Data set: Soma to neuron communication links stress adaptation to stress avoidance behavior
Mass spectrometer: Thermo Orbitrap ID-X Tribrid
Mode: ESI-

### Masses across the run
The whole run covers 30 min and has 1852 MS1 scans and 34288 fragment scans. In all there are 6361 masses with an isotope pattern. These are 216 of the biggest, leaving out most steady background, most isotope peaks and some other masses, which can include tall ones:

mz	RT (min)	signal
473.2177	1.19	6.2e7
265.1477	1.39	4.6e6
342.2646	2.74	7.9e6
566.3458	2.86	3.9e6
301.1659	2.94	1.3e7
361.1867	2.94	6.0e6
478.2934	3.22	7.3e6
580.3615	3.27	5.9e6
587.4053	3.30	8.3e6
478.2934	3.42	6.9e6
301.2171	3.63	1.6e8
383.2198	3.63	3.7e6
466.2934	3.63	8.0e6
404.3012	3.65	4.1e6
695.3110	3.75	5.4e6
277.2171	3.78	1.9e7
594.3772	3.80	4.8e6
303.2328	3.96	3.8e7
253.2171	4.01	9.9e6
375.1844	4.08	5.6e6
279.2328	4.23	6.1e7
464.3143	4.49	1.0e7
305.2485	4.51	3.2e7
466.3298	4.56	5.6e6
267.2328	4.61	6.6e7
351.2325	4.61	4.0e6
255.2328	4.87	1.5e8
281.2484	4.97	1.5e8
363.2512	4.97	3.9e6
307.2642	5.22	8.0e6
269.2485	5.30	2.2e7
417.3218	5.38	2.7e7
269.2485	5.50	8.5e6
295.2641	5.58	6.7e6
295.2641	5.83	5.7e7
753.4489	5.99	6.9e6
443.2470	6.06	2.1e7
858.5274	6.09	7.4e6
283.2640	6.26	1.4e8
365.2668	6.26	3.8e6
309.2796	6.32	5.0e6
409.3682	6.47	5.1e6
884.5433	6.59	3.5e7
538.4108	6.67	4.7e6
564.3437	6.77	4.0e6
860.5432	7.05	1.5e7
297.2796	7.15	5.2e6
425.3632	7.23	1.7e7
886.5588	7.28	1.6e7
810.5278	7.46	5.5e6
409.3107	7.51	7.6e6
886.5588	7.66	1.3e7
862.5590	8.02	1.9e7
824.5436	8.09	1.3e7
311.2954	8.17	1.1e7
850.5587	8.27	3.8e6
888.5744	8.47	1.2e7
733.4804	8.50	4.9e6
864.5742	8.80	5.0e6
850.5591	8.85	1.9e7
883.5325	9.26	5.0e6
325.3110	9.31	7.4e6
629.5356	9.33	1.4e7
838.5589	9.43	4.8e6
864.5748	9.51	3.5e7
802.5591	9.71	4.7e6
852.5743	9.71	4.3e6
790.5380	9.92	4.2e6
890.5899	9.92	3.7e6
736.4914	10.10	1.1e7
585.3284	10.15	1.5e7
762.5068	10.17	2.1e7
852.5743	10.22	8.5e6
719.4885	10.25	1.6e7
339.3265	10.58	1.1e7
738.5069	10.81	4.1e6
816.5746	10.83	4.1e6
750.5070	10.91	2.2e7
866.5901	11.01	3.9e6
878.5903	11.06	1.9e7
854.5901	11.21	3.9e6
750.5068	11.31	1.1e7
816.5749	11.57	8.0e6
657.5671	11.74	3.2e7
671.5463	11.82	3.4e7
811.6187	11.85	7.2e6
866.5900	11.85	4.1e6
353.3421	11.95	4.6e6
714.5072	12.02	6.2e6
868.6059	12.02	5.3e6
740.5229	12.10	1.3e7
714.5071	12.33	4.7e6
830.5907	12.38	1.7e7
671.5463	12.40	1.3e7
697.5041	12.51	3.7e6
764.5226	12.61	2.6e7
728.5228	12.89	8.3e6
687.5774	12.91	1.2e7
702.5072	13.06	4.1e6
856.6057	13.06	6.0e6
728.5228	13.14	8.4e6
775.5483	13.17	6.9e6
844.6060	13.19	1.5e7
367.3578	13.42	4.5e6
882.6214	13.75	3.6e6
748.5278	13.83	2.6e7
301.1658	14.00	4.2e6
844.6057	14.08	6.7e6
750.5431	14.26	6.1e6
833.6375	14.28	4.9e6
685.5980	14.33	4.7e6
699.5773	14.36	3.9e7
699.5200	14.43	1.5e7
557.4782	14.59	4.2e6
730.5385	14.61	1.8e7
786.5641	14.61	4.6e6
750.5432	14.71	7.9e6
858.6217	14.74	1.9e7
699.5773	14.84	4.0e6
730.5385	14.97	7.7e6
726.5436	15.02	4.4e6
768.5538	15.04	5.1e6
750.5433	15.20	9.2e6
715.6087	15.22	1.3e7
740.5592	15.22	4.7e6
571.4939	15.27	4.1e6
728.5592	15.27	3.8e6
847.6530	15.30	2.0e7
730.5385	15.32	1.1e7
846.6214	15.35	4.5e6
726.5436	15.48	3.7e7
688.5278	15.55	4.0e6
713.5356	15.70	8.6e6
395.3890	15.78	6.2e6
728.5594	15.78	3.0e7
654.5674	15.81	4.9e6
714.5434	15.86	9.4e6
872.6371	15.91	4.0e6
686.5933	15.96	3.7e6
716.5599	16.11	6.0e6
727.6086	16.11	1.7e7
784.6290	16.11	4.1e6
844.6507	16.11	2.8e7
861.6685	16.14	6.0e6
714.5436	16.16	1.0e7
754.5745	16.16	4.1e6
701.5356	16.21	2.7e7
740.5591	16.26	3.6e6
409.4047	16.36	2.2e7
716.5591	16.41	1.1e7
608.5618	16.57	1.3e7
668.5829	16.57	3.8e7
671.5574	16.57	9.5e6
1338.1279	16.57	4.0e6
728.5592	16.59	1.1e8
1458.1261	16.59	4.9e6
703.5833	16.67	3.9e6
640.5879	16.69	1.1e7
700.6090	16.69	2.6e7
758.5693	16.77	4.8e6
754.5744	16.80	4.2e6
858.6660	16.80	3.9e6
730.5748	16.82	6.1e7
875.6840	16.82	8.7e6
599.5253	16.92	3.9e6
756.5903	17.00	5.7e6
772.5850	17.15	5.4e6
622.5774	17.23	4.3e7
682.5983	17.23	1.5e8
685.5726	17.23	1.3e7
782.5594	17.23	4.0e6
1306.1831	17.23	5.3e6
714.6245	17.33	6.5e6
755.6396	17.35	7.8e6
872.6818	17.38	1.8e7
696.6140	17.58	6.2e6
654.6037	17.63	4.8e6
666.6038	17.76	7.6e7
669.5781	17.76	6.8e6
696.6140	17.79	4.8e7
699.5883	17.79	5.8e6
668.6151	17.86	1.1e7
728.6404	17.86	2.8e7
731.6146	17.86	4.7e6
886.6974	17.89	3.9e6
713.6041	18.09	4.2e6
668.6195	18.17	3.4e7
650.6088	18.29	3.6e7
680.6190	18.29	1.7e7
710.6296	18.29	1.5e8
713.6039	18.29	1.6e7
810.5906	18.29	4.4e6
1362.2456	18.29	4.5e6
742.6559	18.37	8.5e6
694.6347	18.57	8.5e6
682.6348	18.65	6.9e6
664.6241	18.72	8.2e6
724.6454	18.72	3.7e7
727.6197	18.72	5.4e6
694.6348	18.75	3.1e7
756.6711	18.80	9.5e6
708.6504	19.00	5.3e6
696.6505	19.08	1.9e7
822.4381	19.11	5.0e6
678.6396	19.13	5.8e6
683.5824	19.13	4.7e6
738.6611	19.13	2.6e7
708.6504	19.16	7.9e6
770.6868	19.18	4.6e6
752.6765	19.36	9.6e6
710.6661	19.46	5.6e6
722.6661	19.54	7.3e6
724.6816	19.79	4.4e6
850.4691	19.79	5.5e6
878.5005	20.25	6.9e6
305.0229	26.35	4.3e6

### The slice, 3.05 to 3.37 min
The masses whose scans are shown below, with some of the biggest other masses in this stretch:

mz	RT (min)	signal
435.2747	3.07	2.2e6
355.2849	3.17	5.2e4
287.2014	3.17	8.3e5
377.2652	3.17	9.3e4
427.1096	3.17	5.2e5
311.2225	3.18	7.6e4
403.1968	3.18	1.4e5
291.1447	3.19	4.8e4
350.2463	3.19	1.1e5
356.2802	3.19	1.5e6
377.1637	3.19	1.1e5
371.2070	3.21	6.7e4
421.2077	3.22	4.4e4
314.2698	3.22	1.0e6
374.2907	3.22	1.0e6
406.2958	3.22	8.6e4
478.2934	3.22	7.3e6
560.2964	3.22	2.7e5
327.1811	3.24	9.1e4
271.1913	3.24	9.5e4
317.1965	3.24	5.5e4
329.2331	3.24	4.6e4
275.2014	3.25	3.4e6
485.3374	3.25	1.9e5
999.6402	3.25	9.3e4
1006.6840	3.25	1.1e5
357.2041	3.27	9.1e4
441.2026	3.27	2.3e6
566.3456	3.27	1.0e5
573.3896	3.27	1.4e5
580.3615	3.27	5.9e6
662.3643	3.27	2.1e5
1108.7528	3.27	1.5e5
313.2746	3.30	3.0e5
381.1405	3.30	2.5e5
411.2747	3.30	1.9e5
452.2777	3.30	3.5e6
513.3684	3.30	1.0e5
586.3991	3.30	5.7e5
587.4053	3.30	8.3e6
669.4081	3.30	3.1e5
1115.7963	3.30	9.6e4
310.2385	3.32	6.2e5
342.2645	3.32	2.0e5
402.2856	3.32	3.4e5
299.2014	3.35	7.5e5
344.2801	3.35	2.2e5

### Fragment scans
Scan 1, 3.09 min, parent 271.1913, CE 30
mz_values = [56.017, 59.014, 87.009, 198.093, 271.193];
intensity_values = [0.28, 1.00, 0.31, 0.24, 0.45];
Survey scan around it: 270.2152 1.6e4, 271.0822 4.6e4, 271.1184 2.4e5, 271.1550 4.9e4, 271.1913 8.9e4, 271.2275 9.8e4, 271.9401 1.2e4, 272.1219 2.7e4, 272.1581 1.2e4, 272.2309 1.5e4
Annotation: Composition C15H27O4-; not identified further. Confidence 0.92.
Peaks: 271.193 = C15H27O4- precursor; 87.009 = C3H3O3-; 59.014 = C2H3O2-

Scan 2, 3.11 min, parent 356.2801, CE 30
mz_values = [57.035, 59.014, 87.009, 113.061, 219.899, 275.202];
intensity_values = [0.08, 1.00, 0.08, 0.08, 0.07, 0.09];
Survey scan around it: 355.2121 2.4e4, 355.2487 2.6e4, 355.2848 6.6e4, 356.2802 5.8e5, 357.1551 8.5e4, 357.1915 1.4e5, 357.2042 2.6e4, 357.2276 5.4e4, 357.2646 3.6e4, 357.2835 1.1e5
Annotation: Composition C20H38NO4-; not identified further. Confidence 0.96.
Peaks: 275.202 = C18H27O2-; 113.061 = C6H9O2-; 87.009 = C3H3O3-; 59.014 = C2H3O2-; 57.035 = C3H5O-

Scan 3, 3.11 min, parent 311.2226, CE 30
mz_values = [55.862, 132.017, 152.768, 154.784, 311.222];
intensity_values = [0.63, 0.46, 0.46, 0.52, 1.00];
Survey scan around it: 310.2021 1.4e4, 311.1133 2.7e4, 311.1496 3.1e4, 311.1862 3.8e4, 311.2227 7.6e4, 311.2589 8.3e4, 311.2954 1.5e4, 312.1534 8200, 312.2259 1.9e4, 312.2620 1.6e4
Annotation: Composition C18H31O4-; not identified further. A better scan would help confirm this. The spectrum may be mixed.

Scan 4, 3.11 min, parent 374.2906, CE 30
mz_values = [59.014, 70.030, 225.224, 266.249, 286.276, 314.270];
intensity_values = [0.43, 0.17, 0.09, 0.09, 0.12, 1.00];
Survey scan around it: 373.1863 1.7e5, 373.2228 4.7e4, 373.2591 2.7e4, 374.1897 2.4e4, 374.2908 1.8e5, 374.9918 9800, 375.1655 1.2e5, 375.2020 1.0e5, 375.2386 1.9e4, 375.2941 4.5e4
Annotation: Composition C20H40NO5-; not identified further. Confidence 1.00. Class: Carboxylic acids and derivatives.
Peaks: 314.270 = C18H36NO3- loss of C2H4O2; 286.276 = C17H36NO2- loss of C3H4O3; 266.249 = C17H32NO-; 70.030 = C3H4NO-; 59.014 = C2H3O2-

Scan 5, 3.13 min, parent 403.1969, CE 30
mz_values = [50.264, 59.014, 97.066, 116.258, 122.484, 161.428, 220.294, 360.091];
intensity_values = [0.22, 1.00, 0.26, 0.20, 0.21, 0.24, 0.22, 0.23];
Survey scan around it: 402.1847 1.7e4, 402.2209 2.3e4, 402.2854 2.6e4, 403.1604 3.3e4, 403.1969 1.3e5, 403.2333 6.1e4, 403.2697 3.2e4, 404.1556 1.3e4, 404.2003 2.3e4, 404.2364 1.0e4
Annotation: Ion formula probably C19H31O9-. Much of the strong signal is not assigned to this ion. The spectrum may be mixed.

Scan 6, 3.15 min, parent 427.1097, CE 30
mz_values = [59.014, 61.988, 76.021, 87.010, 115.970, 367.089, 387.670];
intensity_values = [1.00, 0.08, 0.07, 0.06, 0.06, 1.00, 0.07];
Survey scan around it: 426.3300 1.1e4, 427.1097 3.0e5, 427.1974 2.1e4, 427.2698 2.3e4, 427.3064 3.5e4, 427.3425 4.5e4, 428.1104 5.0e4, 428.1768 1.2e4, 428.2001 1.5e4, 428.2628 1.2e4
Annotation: Mass differences fit C2H4O2 to 367.089. No formula scored well. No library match.

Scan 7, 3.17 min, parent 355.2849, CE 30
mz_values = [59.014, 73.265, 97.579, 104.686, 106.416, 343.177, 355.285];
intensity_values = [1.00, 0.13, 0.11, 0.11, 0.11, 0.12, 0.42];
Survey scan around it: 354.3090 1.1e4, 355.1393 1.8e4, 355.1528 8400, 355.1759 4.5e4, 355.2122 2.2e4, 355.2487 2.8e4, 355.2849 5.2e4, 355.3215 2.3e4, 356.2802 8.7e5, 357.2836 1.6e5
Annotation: Composition C21H39O4-; not identified further. A better scan would help confirm this. Confidence 0.96. The spectrum may be mixed.
Peaks: 355.285 = C21H39O4- precursor; 59.014 = C2H3O2-

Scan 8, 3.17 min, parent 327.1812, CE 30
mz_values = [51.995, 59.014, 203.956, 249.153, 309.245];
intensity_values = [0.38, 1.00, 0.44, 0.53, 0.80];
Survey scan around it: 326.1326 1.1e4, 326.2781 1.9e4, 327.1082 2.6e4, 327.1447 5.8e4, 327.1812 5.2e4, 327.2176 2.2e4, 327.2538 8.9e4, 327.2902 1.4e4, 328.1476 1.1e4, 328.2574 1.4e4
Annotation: Ion formula probably C17H27O6-. The spectrum may be mixed.

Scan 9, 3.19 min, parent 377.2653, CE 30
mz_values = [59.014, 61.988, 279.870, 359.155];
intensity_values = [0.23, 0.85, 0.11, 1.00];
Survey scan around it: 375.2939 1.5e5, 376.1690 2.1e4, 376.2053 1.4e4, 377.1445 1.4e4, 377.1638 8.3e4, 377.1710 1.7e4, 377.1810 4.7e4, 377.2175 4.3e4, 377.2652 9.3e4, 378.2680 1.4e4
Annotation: Appears at about the same time as scan 4, and together they fit one molecule, C18H37NO3, as [M+CH3COO]- there and [M+NO3]- here. Going by this scan only: Ion formula probably C21H38NaO4-. Another ion of the same compound would help confirm this. Much of the strong signal is not assigned to this ion. The spectrum may be mixed.

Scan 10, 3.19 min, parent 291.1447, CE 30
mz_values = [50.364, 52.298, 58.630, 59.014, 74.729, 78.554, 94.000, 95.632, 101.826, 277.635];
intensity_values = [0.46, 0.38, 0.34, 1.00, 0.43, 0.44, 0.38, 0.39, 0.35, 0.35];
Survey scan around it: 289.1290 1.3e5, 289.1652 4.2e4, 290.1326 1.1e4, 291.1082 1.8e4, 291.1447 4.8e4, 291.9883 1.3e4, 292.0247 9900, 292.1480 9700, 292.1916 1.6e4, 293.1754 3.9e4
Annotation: Composition C13H23O7-; not identified further. Another ion of the same compound would help confirm this. Much of the strong signal is not assigned to this ion.

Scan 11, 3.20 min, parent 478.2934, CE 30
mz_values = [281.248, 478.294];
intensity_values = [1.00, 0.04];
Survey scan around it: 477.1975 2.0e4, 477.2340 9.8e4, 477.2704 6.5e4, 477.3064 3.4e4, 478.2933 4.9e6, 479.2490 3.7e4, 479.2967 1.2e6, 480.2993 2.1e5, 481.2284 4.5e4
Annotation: C23H45NO7P-; most likely C23H46NO7P as [M-H]-. No structure assigned. Confidence 1.00. Class: Glycerophospholipids.
Peaks: 478.294 = C23H45NO7P- precursor; 281.248 = C18H33O2-

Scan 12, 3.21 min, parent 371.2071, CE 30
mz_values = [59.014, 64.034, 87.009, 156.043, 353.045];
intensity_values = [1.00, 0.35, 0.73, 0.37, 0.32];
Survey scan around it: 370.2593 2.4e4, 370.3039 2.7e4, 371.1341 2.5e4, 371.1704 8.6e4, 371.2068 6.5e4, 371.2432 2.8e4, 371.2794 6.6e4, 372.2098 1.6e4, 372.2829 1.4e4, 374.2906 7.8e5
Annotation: Composition C19H31O7-; not identified further. Confidence 0.91.
Peaks: 156.043 = C7H8O4-•; 87.009 = C3H3O3-; 59.014 = C2H3O2-

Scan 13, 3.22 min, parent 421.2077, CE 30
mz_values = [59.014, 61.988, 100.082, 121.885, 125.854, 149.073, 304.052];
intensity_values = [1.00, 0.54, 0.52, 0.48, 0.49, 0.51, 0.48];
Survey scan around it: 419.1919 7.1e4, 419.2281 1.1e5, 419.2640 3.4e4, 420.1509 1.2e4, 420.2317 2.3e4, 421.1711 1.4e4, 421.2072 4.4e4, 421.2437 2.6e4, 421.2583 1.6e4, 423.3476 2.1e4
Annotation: Ion formula probably C19H33O10-. Another ion of the same compound would help confirm this. Much of the strong signal is not assigned to this ion. The spectrum may be mixed.

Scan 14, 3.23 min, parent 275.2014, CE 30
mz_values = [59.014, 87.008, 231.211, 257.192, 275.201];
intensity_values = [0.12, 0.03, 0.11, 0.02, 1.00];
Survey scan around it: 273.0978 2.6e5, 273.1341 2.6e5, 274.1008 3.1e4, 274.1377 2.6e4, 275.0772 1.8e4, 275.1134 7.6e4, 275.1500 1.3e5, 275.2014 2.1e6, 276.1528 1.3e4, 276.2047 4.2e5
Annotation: C18H27O2-; most likely C18H28O2 as [M-H]-. No structure assigned. Confidence 0.98. Class: Fatty Acyls.
Peaks: 275.201 = C18H27O2- precursor; 231.211 = C17H27- loss of CO2; 59.014 = C2H3O2-

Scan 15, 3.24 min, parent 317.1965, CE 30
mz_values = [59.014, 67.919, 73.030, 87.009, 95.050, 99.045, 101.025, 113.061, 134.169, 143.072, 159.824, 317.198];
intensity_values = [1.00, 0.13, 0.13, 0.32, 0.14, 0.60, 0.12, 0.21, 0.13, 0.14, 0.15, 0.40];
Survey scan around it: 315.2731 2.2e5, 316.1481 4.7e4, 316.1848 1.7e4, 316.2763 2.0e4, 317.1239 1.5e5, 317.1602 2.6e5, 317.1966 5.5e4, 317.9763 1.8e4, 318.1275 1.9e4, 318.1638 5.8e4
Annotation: Ion formula probably C16H29O6-. Confidence 0.87. The spectrum may be mixed.
Peaks: 317.198 = C16H29O6- precursor; 143.072 = C7H11O3-; 113.061 = C6H9O2-; 101.025 = C4H5O3-; 99.045 = C5H7O2-; 95.050 = C6H7O-; 87.009 = C3H3O3-; 73.030 = C3H5O2-; 59.014 = C2H3O2-

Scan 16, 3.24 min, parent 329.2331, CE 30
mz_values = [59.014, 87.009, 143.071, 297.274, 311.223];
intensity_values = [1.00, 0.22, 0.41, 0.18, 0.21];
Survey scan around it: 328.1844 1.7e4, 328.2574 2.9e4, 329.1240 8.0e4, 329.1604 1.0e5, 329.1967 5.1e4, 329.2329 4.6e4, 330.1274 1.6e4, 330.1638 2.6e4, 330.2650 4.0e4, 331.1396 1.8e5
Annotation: Composition C18H33O5-; not identified further. Confidence 0.99.
Peaks: 311.223 = C18H31O4- loss of H2O; 143.071 = C7H11O3-; 87.009 = C3H3O3-; 59.014 = C2H3O2-

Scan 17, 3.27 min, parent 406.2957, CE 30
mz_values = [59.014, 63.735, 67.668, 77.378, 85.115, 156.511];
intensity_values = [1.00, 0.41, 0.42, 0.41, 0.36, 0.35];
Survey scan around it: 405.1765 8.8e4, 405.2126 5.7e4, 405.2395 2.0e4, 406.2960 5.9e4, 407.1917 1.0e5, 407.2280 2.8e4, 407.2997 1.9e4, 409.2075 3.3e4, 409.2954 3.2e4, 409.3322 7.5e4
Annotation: Ion formula probably C24H40NO4-. A better scan would help confirm this. Much of the strong signal is not assigned to this ion.

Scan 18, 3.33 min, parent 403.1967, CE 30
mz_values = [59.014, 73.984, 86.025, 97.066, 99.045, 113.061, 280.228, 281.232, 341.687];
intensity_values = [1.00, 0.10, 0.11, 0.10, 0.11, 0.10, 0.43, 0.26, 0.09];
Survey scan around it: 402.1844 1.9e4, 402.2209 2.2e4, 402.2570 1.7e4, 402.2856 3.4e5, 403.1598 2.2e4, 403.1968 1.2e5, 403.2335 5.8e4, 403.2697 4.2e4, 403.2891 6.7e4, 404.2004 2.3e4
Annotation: Ion formula probably C19H31O9-. A better scan would help confirm this. Confidence 0.88. The spectrum may be mixed.
Peaks: 113.061 = C6H9O2-; 99.045 = C5H7O2-; 97.066 = C6H9O-; 59.014 = C2H3O2-

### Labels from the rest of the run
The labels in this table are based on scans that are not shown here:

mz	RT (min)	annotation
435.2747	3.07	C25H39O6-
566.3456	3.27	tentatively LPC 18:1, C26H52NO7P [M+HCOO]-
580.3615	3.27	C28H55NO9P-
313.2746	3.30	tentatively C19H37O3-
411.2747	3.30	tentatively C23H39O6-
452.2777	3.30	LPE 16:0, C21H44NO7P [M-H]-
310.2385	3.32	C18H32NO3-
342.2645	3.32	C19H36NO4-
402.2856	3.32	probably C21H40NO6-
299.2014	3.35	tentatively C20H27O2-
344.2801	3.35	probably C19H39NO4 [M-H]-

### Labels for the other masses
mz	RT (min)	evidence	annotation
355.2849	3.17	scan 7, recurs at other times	probably C21H39O4- (the spectrum may be mixed) (perhaps background, or a peak's tail)
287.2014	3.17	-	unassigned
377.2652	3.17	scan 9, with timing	tentatively C21H38NaO4- (the spectrum may be mixed), though it may just be [M+NO3]- of the molecule that gives 374.2907 (C18H37NO3)
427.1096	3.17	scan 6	unassigned
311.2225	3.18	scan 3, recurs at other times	probably C18H31O4- (the spectrum may be mixed) (perhaps background, or a peak's tail)
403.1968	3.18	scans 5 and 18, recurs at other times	tentatively C19H31O9- (the spectrum may be mixed) (perhaps background, or a peak's tail)
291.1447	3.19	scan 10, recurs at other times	probably C13H23O7- (the spectrum may be mixed) (perhaps background, or a peak's tail)
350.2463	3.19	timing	probably [M+Cl]- of the molecule that gives 374.2907 (C18H37NO3)
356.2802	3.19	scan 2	C20H38NO4-
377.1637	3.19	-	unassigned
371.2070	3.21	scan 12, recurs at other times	C19H31O7- (perhaps background, or a peak's tail)
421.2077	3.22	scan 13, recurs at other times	tentatively C19H33O10- (the spectrum may be mixed) (perhaps background, or a peak's tail)
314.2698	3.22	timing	probably [M-H]- of the molecule that gives 374.2907 (C18H37NO3)
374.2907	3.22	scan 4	C20H40NO5-, which with 314.2698 and 350.2463 fits [M+CH3COO]- of C18H37NO3
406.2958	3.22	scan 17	tentatively C24H40NO4- (the spectrum may be mixed)
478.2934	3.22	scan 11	probably C23H46NO7P [M-H]-
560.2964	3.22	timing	probably [M-H+CH3COONa]- of the molecule that gives 478.2934 (C23H46NO7P)
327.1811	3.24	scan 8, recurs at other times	tentatively C17H27O6- (the spectrum may be mixed) (perhaps background, or a peak's tail)
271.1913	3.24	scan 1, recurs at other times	C15H27O4- (perhaps background, or a peak's tail)
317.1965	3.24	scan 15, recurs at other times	tentatively C16H29O6- (the spectrum may be mixed) (perhaps background, or a peak's tail)
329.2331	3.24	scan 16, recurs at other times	C18H33O5- (perhaps background, or a peak's tail)
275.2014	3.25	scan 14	probably C18H28O2 [M-H]-
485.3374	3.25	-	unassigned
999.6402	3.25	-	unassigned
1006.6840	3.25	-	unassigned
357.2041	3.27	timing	probably [M-H+CH3COONa]- of the molecule that gives 275.2014 (C18H28O2)
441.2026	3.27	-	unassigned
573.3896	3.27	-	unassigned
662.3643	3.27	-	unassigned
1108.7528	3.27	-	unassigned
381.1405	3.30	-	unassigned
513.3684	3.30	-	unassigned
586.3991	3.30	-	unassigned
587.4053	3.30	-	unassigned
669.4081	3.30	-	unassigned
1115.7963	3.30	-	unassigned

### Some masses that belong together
- At 3.22 min, 2 masses probably come from one molecule, C23H46NO7P: 478.2934 [M-H]- and 560.2964 [M-H+CH3COONa]-.
- At 3.22 min, 3 masses probably come from one molecule, C18H37NO3: 374.2907 [M+CH3COO]-, 314.2698 [M-H]- and 350.2463 [M+Cl]-.
- At 3.25 min, 2 masses probably come from one molecule, C18H28O2: 275.2014 [M-H]- and 357.2041 [M-H+CH3COONa]-.